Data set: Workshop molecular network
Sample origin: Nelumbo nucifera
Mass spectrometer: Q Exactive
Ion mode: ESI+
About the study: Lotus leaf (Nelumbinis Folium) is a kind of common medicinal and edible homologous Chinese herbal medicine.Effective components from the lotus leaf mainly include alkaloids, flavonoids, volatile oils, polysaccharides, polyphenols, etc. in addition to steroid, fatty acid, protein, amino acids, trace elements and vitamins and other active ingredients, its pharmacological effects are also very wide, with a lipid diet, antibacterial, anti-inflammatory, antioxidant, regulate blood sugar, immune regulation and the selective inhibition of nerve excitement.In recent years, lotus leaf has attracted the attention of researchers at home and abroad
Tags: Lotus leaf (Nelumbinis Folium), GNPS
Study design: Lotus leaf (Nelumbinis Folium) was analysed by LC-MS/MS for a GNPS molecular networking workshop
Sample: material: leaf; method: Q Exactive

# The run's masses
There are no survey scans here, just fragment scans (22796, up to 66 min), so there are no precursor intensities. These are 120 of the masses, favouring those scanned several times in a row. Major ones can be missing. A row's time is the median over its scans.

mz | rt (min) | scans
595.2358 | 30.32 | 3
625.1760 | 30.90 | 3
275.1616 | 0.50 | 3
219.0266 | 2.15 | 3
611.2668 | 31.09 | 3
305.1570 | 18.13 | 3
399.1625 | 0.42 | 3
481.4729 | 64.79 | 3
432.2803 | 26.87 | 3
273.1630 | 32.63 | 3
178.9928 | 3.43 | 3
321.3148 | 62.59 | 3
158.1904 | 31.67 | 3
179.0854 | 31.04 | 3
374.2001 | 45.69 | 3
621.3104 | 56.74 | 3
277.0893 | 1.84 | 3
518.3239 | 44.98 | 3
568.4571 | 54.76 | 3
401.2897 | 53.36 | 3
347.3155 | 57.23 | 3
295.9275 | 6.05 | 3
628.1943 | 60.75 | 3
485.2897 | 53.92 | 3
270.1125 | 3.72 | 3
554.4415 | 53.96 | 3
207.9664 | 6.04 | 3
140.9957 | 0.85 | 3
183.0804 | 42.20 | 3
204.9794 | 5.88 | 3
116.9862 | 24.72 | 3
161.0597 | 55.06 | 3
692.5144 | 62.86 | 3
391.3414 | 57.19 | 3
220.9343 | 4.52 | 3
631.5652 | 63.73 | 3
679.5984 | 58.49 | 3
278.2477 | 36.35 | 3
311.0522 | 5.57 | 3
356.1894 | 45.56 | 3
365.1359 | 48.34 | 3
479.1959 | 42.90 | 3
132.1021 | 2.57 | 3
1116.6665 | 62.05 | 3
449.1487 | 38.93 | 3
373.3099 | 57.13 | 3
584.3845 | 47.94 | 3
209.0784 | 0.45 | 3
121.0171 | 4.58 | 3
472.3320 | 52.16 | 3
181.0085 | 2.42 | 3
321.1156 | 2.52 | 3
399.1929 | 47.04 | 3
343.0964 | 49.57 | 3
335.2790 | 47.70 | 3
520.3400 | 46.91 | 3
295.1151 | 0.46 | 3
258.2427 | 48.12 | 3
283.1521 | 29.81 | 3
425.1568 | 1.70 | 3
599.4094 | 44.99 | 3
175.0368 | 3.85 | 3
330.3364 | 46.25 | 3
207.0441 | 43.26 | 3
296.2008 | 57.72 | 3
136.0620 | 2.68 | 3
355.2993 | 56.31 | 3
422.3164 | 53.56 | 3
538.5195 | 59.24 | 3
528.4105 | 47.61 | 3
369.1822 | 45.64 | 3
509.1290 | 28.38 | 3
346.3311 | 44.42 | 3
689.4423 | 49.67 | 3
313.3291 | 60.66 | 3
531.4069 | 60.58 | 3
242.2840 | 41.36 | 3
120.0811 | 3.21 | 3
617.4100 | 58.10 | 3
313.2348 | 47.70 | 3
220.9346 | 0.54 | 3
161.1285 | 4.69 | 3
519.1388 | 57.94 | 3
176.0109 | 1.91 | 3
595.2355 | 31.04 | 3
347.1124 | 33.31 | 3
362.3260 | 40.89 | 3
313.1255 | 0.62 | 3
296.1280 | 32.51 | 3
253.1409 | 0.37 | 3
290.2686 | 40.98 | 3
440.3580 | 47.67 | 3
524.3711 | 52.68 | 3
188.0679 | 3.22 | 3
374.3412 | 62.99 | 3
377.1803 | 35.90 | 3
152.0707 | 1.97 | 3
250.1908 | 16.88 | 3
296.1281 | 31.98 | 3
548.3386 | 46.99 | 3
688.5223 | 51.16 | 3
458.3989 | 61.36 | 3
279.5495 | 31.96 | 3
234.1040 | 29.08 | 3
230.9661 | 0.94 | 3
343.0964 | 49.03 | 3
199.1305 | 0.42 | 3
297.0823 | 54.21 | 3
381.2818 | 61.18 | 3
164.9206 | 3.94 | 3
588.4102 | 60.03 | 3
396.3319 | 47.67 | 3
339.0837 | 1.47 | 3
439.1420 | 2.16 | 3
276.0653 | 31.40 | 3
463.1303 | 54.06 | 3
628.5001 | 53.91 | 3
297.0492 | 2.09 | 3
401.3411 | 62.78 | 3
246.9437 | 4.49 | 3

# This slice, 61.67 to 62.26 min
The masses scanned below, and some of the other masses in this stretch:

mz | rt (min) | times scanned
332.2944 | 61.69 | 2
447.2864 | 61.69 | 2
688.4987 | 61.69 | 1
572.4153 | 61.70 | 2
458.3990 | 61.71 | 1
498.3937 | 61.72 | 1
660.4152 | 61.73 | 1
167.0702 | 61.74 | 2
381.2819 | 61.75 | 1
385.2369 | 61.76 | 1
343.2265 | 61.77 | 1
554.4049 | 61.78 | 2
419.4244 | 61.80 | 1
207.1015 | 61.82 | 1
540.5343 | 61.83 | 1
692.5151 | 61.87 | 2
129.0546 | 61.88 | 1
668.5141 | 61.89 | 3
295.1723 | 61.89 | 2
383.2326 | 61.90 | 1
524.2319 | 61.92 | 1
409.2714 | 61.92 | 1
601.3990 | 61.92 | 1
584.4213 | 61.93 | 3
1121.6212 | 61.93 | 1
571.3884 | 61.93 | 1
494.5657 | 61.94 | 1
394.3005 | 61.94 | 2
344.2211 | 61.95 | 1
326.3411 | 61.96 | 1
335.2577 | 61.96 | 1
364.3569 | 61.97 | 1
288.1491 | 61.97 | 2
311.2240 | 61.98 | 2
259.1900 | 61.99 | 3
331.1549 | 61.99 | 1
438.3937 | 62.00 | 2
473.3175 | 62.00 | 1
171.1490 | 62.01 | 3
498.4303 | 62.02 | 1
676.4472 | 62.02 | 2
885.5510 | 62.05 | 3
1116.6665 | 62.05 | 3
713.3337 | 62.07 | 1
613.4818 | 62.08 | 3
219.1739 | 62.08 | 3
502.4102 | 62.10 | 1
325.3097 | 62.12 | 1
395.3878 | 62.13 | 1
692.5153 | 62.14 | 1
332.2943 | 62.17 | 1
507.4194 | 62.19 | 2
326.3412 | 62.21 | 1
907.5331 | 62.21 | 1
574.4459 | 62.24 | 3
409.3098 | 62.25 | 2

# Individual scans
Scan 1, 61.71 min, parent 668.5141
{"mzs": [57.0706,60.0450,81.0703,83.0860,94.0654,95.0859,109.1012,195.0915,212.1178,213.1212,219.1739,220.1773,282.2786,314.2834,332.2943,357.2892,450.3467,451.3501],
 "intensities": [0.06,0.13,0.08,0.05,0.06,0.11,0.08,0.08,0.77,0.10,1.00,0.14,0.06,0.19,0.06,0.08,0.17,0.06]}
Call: By mass alone: 109.1012 C8H13+, 95.0859 C7H11+, 94.0654 C6H8N+, 81.0703 C6H9+. No formula scored well. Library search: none.

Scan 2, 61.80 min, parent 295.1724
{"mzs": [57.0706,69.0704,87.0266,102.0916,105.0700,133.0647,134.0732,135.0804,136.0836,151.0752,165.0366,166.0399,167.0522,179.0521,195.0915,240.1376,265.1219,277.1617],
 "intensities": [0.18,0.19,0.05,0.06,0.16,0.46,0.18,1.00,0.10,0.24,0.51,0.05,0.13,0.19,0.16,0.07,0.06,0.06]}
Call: Tentative composition C17H27O2S+. A better scan would help confirm this. Confidence 0.78.
Peak assignments:
  57.0706 C4H9+
  69.0704 C5H9+
  87.0266 C4H7S+
  105.0700 C8H9+
  133.0647 C9H9O+
  134.0732 C9H10O+•
  135.0804 C9H11O+
  151.0752 C9H11O2+
  165.0366 C9H9OS+
  167.0522 C9H11OS+
  179.0521 C10H11OS+
  277.1617 C17H25OS+ loss of H2O

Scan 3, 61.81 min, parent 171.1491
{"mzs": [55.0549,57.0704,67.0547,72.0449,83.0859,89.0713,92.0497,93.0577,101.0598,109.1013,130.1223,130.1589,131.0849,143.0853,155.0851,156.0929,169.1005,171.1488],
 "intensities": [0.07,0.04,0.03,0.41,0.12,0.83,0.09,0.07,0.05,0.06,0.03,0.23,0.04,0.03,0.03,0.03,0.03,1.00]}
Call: [M+H]+ of C9H18N2O; best candidate, uncertain: 3-Cyclohexyl-1,1-dimethylurea, CN(C)C(=O)NC1CCCCC1. Confidence 0.51.
Structure candidates for C9H18N2O [M+H]+, most likely first:
  3-Cyclohexyl-1,1-dimethylurea, CN(C)C(=O)NC1CCCCC1, p=0.51
  something else, p=0.49
Peak assignments:
  55.0549 C4H7+
  57.0704 C4H9+
  72.0449 C3H6NO+ loss of C6H13N
  83.0859 C6H11+ loss of C3H8N2O
  89.0713 C3H9N2O+ loss of C6H10
  92.0497 C6H6N+
  109.1013 C8H13+ loss of CH6N2O
  130.1223 C7H16NO+ loss of C2H3N
  171.1488 C9H19N2O+ (precursor)

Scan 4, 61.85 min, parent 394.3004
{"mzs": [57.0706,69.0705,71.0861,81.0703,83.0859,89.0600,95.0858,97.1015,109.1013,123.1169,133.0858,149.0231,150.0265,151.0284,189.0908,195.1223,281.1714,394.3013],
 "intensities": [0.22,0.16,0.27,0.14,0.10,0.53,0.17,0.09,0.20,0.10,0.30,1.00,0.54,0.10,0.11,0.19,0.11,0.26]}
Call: By mass alone: 149.0231 C8H5O3+, 133.0858 C6H13O3+, 123.1169 C9H15+, 109.1013 C8H13+, 97.1015 C7H13+, 95.0858 C7H11+, 89.0600 C4H9O2+, 83.0859 C6H11+, 81.0703 C6H9+, 71.0861 C5H11+. Commonly read as 149.0231 (phthalate), 133.0858 (polyethylene glycol unit), 89.0600 (polyethylene glycol unit), though other structures fit. No formula scored well. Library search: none.

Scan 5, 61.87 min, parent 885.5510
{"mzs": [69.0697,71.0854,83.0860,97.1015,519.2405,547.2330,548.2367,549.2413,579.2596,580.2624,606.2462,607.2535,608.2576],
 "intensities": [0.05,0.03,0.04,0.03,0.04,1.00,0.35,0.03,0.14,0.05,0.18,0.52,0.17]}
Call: [M+H]+ of C55H72N4O6; a weak lead is Pheophytin-b, C=Cc1c(C)c2cc3nc(c4c5[nH]c(cc6nc(cc1[nH]2)C(C=O)=C6CC)c(C)c5C(=O)C4C(=O)OC)C(CCC(=O)OCC=C(C)CCCC(C)CCCC(C)CCCC(C)C)C3C or something close to it. Confidence 0.51. Likely class: Tetrapyrroles and derivatives.
Structure candidates for C55H72N4O6 [M+H]+, most likely first:
  Pheophytin-b, C=Cc1c(C)c2cc3nc(c4c5[nH]c(cc6nc(cc1[nH]2)C(C=O)=C6CC)c(C)c5C(=O)C4C(=O)OC)C(CCC(=O)OCC=C(C)CCCC(C)CCCC(C)CCCC(C)C)C3C, p=0.37
  something else, p=0.63
Peak assignments:
  69.0697 C5H9+
  519.2405 C32H31N4O3+
  547.2330 C33H31N4O4+
  579.2596 C34H35N4O5+
  606.2462 C35H34N4O6+•

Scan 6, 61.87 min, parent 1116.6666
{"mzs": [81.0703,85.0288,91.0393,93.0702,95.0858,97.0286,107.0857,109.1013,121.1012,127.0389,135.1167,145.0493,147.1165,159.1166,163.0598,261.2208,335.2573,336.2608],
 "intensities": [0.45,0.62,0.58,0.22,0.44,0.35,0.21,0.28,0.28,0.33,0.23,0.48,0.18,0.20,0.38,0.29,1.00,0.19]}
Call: By mass alone: 159.1166 C12H15+, 147.1165 C11H15+, 135.1167 C10H15+, 127.0389 C6H7O3+, 121.1012 C9H13+, 109.1013 C8H13+, 107.0857 C8H11+, 97.0286 C5H5O2+, 95.0858 C7H11+, 93.0702 C7H9+, 91.0393 C3H7O3+, 85.0288 C4H5O2+, 81.0703 C6H9+. No formula scored well. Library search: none.

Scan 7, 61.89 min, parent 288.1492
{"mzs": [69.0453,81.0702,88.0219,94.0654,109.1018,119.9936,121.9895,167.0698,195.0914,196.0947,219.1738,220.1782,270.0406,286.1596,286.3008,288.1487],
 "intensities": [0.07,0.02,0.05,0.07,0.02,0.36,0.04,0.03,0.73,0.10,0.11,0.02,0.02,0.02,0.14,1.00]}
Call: [M+H]+ of C19H17N3; a weak lead is Triphenylguanidine, c1ccc(N=C(Nc2ccccc2)Nc2ccccc2)cc1 or something close to it. Confidence 0.57. Likely class: Benzene and substituted derivatives.
Structure candidates for C19H17N3 [M+H]+, most likely first:
  Triphenylguanidine, c1ccc(N=C(Nc2ccccc2)Nc2ccccc2)cc1, p=0.47
  C.I. Basic Red 9, N=C1C=CC(=C(c2ccc(N)cc2)c2ccc(N)cc2)C=C1, p=0.03
  something else, p=0.50
Peak assignments:
  69.0453 C3H5N2+
  94.0654 C6H8N+
  195.0914 C13H11N2+ loss of C6H7N
  288.1487 C19H18N3+ (precursor)

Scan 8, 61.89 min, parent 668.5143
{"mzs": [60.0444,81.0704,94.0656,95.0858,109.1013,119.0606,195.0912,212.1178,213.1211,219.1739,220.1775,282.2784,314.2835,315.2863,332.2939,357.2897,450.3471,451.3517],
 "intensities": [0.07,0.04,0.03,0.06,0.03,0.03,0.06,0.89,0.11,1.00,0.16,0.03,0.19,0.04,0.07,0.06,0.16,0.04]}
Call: By mass alone: 95.0858 C7H11+, 60.0444 C2H6NO+. No formula scored well. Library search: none.

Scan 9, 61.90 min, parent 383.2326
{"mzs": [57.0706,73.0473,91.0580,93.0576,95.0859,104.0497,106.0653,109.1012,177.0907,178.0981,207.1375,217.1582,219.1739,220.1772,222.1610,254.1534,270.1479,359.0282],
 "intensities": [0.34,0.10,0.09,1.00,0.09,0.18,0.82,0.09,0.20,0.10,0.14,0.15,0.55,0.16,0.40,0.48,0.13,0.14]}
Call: Formula candidates: C23H31N2O3+, score 0.61. Top candidate: [M+H]+ of C23H30N2O3. Under C23H31N2O3+: assigned product ions: 254.1534 C17H20NO+, 219.1739 C15H23O+, 217.1582 C15H21O+, 207.1375 C13H19O2+, 177.0907 C11H13O2+, 109.1012 C8H13+, 106.0653 C7H8N+, 104.0497 C7H6N+, 95.0859 C7H11+, 57.0706 C4H9+. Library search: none.

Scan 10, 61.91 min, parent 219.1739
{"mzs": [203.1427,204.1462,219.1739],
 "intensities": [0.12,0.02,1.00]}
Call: Tentative composition C15H23O+. A better scan would help confirm this. Confidence 0.80.
Structure candidates for C15H22O [M+H]+, most likely first:
  2,2,3,4,5,6,7-heptamethyl-4H-1-benzofuran, CC1=C2OC(C)(C)C(C)=C2C(C)C(C)=C1C, p=0.11
  C=C(C)C1(CCC=C=O)CCC(C)=CC1C, p=0.04
  3,4,4a,8,8-pentamethyl-6,7-dihydro-5H-naphthalen-2-one, CC1=C(C)C2(C)CCCC(C)(C)C2=CC1=O, p=0.04
  something else, p=0.81
Peak assignments:
  203.1427 C14H19O+ loss of CH4
  219.1739 C15H23O+ (precursor)

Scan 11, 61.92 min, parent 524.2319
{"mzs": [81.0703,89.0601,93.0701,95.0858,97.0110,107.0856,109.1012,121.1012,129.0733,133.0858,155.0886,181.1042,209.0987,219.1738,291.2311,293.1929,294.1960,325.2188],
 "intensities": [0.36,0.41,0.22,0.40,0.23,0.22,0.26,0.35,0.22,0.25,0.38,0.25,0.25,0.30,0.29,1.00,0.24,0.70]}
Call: By mass alone: 133.0858 C6H13O3+, 121.1012 C9H13+, 109.1012 C8H13+, 107.0856 C8H11+, 95.0858 C7H11+, 93.0701 C7H9+, 89.0601 C4H9O2+, 81.0703 C6H9+. Commonly read as 133.0858 (polyethylene glycol unit), 89.0601 (polyethylene glycol unit), though other structures fit. No formula scored well. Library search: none.

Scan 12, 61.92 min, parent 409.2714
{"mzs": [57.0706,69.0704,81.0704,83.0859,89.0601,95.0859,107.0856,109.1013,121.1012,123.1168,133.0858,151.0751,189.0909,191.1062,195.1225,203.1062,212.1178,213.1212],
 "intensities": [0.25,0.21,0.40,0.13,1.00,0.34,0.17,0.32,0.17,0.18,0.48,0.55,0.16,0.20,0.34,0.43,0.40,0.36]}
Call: [M+K]+ of C22H42O4; best candidate, uncertain: Di(2-ethylhexyl) adipate, CCCCC(CC)COC(=O)CCCCC(=O)OCC(CC)CCCC. Another ion of the same compound would help confirm this. Confidence 0.67.
Peak assignments:
  57.0706 C4H9+
  69.0704 C5H9+
  81.0704 C6H9+
  83.0859 C6H11+
  95.0859 C7H11+
  107.0856 C8H11+
  109.1013 C8H13+
  121.1012 C9H13+
  123.1168 C9H15+
  151.0751 C9H11O2+

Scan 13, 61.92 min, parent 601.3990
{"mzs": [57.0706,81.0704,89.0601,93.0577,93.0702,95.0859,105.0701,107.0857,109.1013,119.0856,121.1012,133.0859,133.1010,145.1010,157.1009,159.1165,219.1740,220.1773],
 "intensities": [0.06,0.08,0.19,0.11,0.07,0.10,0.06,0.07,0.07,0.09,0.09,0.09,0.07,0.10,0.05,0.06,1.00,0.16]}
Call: By mass alone: 159.1165 C12H15+, 145.1010 C11H13+, 133.1010 C10H13+, 133.0859 C6H13O3+, 121.1012 C9H13+, 119.0856 C9H11+, 109.1013 C8H13+, 107.0857 C8H11+, 105.0701 C8H9+, 95.0859 C7H11+, 93.0702 C7H9+, 89.0601 C4H9O2+, 81.0704 C6H9+. Commonly read as 89.0601 (polyethylene glycol unit), though other structures fit. Formula candidates: C38H53N2O4+, score 0.12. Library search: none.

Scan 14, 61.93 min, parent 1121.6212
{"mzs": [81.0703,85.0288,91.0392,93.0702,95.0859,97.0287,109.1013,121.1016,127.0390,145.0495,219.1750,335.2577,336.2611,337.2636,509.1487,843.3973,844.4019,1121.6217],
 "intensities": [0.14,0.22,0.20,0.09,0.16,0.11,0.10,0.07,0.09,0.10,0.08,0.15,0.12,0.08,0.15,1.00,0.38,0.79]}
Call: By mass alone: 145.0495 C6H9O4+, 127.0390 C6H7O3+, 121.1016 C9H13+, 109.1013 C8H13+, 97.0287 C5H5O2+, 95.0859 C7H11+, 93.0702 C7H9+, 91.0392 C3H7O3+, 85.0288 C4H5O2+, 81.0703 C6H9+. No formula scored well. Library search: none.

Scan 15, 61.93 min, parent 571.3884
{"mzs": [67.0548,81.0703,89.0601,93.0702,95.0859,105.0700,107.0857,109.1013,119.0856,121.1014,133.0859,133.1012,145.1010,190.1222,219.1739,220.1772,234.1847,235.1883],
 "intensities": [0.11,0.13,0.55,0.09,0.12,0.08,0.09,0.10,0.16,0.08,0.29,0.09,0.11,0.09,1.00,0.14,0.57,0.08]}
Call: By mass alone: 145.1010 C11H13+, 133.1012 C10H13+, 133.0859 C6H13O3+, 121.1014 C9H13+, 119.0856 C9H11+, 109.1013 C8H13+, 107.0857 C8H11+, 105.0700 C8H9+, 95.0859 C7H11+, 93.0702 C7H9+, 89.0601 C4H9O2+, 81.0703 C6H9+. Commonly read as 133.0859 (polyethylene glycol unit), 89.0601 (polyethylene glycol unit), though other structures fit. No formula scored well. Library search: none.

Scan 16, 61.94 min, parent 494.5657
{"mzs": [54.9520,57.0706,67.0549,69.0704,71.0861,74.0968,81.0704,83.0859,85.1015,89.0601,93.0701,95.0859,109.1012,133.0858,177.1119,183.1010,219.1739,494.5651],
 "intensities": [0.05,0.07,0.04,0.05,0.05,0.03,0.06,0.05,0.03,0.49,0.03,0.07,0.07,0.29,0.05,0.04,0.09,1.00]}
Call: By mass alone: 133.0858 C6H13O3+, 109.1012 C8H13+, 95.0859 C7H11+, 93.0701 C7H9+, 89.0601 C4H9O2+, 85.1015 C6H13+, 83.0859 C6H11+, 81.0704 C6H9+, 74.0968 C4H12N+, 69.0704 C5H9+. Commonly read as 133.0858 (polyethylene glycol unit), 89.0601 (polyethylene glycol unit), though other structures fit. No formula scored well. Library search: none.

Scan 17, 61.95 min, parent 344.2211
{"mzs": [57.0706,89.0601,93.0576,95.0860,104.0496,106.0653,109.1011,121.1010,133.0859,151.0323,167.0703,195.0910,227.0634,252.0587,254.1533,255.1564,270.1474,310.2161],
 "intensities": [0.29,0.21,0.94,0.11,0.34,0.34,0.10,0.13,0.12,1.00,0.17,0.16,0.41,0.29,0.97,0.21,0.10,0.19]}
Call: By mass alone: 133.0859 C6H13O3+, 121.1010 C9H13+, 109.1011 C8H13+, 106.0653 C7H8N+, 104.0496 C7H6N+, 95.0860 C7H11+, 89.0601 C4H9O2+. Commonly read as 89.0601 (polyethylene glycol unit), though other structures fit. No formula scored well. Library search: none.

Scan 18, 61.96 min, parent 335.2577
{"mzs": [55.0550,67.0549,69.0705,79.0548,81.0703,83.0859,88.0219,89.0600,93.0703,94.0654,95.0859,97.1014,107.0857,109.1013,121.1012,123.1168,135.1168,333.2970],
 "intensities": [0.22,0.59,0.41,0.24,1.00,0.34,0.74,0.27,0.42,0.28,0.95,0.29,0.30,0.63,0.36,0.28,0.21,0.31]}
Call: By mass alone: 135.1168 C10H15+, 123.1168 C9H15+, 121.1012 C9H13+, 109.1013 C8H13+, 107.0857 C8H11+, 97.1014 C7H13+, 95.0859 C7H11+, 94.0654 C6H8N+, 93.0703 C7H9+, 89.0600 C4H9O2+, 83.0859 C6H11+, 81.0703 C6H9+, 79.0548 C6H7+. Commonly read as 89.0600 (polyethylene glycol unit), though other structures fit. No formula scored well. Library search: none.

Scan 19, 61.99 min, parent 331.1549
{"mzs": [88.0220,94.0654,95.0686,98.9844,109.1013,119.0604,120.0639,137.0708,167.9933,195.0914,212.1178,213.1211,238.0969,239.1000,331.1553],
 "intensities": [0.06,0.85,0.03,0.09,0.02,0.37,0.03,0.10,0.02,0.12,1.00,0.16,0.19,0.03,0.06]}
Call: Tentative composition C20H19N4O+. Confidence 0.69. Likely class: Benzene and substituted derivatives.
Structure candidates for C20H18N4O [M+H]+, most likely first:
  1-(N,N'-diphenylcarbamimidoyl)-3-phenylurea, O=C(NC(=Nc1ccccc1)Nc1ccccc1)Nc1ccccc1, p=0.34
  something else, p=0.66
Peak assignments:
  94.0654 C6H8N+
  119.0604 C7H7N2+
  137.0708 C7H9N2O+
  195.0914 C13H11N2+
  212.1178 C13H14N3+
  238.0969 C14H12N3O+ loss of C6H7N
  331.1553 C20H19N4O+ (precursor)

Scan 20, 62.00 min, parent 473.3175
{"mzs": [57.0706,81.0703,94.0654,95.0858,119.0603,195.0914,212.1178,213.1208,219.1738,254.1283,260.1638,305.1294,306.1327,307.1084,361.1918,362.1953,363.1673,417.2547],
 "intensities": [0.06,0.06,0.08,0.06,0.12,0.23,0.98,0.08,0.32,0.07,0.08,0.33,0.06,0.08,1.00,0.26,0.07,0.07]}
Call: By mass alone: 119.0603 C7H7N2+, 95.0858 C7H11+, 94.0654 C6H8N+, 81.0703 C6H9+. No formula scored well. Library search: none.

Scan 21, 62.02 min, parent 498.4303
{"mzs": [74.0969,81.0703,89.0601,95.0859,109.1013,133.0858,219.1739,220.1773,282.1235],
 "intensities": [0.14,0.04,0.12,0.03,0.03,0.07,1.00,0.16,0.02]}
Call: Tentative composition C33H56NO2+. Confidence 0.60.
Peak assignments:
  74.0969 C4H12N+
  219.1739 C15H23O+

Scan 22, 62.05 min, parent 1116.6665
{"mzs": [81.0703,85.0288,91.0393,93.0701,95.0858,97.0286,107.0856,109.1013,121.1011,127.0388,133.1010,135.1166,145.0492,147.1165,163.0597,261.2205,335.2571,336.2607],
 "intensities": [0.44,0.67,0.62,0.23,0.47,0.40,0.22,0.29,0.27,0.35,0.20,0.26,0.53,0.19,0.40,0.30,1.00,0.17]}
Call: By mass alone: 135.1166 C10H15+, 133.1010 C10H13+, 127.0388 C6H7O3+, 121.1011 C9H13+, 109.1013 C8H13+, 107.0856 C8H11+, 97.0286 C5H5O2+, 95.0858 C7H11+, 93.0701 C7H9+, 91.0393 C3H7O3+, 85.0288 C4H5O2+, 81.0703 C6H9+. No formula scored well. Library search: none.

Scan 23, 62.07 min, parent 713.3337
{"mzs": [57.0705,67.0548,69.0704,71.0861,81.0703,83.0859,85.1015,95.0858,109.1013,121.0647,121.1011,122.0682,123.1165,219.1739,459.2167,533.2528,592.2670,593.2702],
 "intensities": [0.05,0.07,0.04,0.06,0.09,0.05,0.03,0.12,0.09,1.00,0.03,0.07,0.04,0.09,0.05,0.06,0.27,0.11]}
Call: By mass alone: 121.0647 C8H9O+, 109.1013 C8H13+, 95.0858 C7H11+, 81.0703 C6H9+, 71.0861 C5H11+. No formula scored well. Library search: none.

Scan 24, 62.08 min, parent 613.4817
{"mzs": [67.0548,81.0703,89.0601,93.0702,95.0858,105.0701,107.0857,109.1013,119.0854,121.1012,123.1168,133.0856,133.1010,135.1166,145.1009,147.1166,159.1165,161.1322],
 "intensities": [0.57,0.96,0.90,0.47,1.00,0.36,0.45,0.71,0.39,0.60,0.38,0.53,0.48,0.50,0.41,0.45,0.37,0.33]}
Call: Tentative composition C39H65O5+.
Peak assignments:
  67.0548 C5H7+
  81.0703 C6H9+
  93.0702 C7H9+
  95.0858 C7H11+
  105.0701 C8H9+
  107.0857 C8H11+
  109.1013 C8H13+
  119.0854 C9H11+
  121.1012 C9H13+
  123.1168 C9H15+
  133.1010 C10H13+
  135.1166 C10H15+
  145.1009 C11H13+
  147.1166 C11H15+
  159.1165 C12H15+
  161.1322 C12H17+

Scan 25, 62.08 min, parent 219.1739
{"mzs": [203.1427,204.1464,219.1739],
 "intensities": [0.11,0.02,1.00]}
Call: Tentative composition C15H23O+. A better scan would help confirm this. Confidence 0.84.
Peak assignments:
  203.1427 C14H19O+ loss of CH4
  219.1739 C15H23O+ (precursor)

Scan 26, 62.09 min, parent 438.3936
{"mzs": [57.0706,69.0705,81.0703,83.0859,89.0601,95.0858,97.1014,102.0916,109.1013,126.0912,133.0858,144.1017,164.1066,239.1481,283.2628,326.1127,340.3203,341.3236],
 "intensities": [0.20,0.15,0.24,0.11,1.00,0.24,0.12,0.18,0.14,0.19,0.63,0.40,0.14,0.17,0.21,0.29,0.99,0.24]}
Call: By mass alone: 144.1017 C7H14NO2+, 133.0858 C6H13O3+, 126.0912 C7H12NO+, 109.1013 C8H13+, 102.0916 C5H12NO+, 97.1014 C7H13+, 95.0858 C7H11+, 89.0601 C4H9O2+, 83.0859 C6H11+, 81.0703 C6H9+. Commonly read as 133.0858 (polyethylene glycol unit), 89.0601 (polyethylene glycol unit), though other structures fit. No formula scored well. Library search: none.

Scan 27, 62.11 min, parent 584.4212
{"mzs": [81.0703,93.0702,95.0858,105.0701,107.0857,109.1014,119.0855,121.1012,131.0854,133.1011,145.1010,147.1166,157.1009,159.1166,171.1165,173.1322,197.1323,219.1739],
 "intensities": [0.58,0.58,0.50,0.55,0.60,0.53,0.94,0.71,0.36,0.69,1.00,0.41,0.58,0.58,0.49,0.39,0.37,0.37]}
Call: By mass alone: 173.1322 C13H17+, 171.1165 C13H15+, 159.1166 C12H15+, 157.1009 C12H13+, 147.1166 C11H15+, 145.1010 C11H13+, 133.1011 C10H13+, 131.0854 C10H11+, 121.1012 C9H13+, 119.0855 C9H11+, 109.1014 C8H13+, 107.0857 C8H11+, 105.0701 C8H9+, 95.0858 C7H11+, 93.0702 C7H9+, 81.0703 C6H9+. No formula scored well. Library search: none.

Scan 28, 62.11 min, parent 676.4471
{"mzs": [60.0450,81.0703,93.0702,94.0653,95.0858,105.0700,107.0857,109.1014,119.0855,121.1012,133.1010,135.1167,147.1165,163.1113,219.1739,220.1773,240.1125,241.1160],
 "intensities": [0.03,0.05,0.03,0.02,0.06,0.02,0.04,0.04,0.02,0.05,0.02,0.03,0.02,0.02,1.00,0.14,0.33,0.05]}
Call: By mass alone: 95.0858 C7H11+, 81.0703 C6H9+. No formula scored well. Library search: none.

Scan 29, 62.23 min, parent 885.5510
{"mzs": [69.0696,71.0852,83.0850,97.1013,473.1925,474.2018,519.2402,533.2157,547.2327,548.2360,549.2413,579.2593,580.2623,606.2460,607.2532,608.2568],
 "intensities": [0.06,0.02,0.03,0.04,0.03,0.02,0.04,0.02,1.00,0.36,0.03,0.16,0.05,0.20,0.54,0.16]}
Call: Tentative composition C55H73N4O6+.

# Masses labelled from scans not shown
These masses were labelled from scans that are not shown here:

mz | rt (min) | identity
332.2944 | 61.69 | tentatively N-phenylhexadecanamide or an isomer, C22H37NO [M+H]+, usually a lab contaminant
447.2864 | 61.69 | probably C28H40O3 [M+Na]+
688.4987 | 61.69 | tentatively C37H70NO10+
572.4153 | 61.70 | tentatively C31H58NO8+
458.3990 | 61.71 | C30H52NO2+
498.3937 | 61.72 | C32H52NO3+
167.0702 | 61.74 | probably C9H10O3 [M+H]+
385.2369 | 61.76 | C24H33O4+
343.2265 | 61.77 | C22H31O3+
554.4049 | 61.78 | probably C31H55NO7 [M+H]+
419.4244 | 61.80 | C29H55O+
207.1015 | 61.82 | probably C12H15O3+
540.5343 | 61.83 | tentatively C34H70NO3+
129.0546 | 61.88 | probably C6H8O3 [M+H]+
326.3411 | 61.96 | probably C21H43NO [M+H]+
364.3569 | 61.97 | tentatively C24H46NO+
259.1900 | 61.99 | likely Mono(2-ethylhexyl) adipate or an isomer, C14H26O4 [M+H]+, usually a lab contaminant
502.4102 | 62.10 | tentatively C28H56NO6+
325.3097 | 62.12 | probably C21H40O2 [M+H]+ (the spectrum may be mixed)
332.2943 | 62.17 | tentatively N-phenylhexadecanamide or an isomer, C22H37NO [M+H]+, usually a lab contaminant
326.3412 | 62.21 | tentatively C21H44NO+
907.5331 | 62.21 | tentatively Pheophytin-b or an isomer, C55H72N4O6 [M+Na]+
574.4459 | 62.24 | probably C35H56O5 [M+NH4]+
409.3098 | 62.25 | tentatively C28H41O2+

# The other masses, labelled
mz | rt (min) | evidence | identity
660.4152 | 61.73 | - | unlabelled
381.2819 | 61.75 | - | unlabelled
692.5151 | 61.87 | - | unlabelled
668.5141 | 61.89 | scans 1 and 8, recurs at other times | unlabelled (perhaps background, or a peak's tail)
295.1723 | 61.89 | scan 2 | tentatively C17H27O2S+
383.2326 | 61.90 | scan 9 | unlabelled
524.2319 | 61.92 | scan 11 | unlabelled
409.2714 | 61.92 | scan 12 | tentatively Di(2-ethylhexyl) adipate, C22H42O4 [M+K]+, usually a lab contaminant
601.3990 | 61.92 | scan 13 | unlabelled
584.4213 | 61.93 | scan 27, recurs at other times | unlabelled (perhaps background, or a peak's tail)
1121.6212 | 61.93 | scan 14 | unlabelled
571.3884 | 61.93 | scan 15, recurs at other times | unlabelled (perhaps background, or a peak's tail)
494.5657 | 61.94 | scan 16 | unlabelled
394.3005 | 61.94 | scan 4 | unlabelled
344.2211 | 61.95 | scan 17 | unlabelled
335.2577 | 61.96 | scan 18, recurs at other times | unlabelled (perhaps background, or a peak's tail)
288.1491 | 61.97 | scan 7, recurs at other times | tentatively Triphenylguanidine or an isomer, C19H17N3 [M+H]+, usually a lab contaminant (perhaps background, or a peak's tail)
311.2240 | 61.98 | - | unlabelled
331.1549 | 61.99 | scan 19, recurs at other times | tentatively C20H19N4O+ (perhaps background, or a peak's tail)
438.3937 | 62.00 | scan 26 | unlabelled
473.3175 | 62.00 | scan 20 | unlabelled
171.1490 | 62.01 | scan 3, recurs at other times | tentatively 3-Cyclohexyl-1,1-dimethylurea, C9H18N2O [M+H]+ (perhaps background, or a peak's tail)
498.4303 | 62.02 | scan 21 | tentatively C33H56NO2+
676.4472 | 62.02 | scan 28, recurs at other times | unlabelled (perhaps background, or a peak's tail)
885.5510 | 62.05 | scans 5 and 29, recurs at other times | tentatively Pheophytin-b or an isomer, C55H72N4O6 [M+H]+ (perhaps background, or a peak's tail)
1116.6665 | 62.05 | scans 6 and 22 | unlabelled
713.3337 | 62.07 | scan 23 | unlabelled
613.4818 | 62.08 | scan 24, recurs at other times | tentatively C39H65O5+ (perhaps background, or a peak's tail)
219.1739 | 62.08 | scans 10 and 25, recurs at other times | tentatively C15H23O+ (perhaps background, or a peak's tail)
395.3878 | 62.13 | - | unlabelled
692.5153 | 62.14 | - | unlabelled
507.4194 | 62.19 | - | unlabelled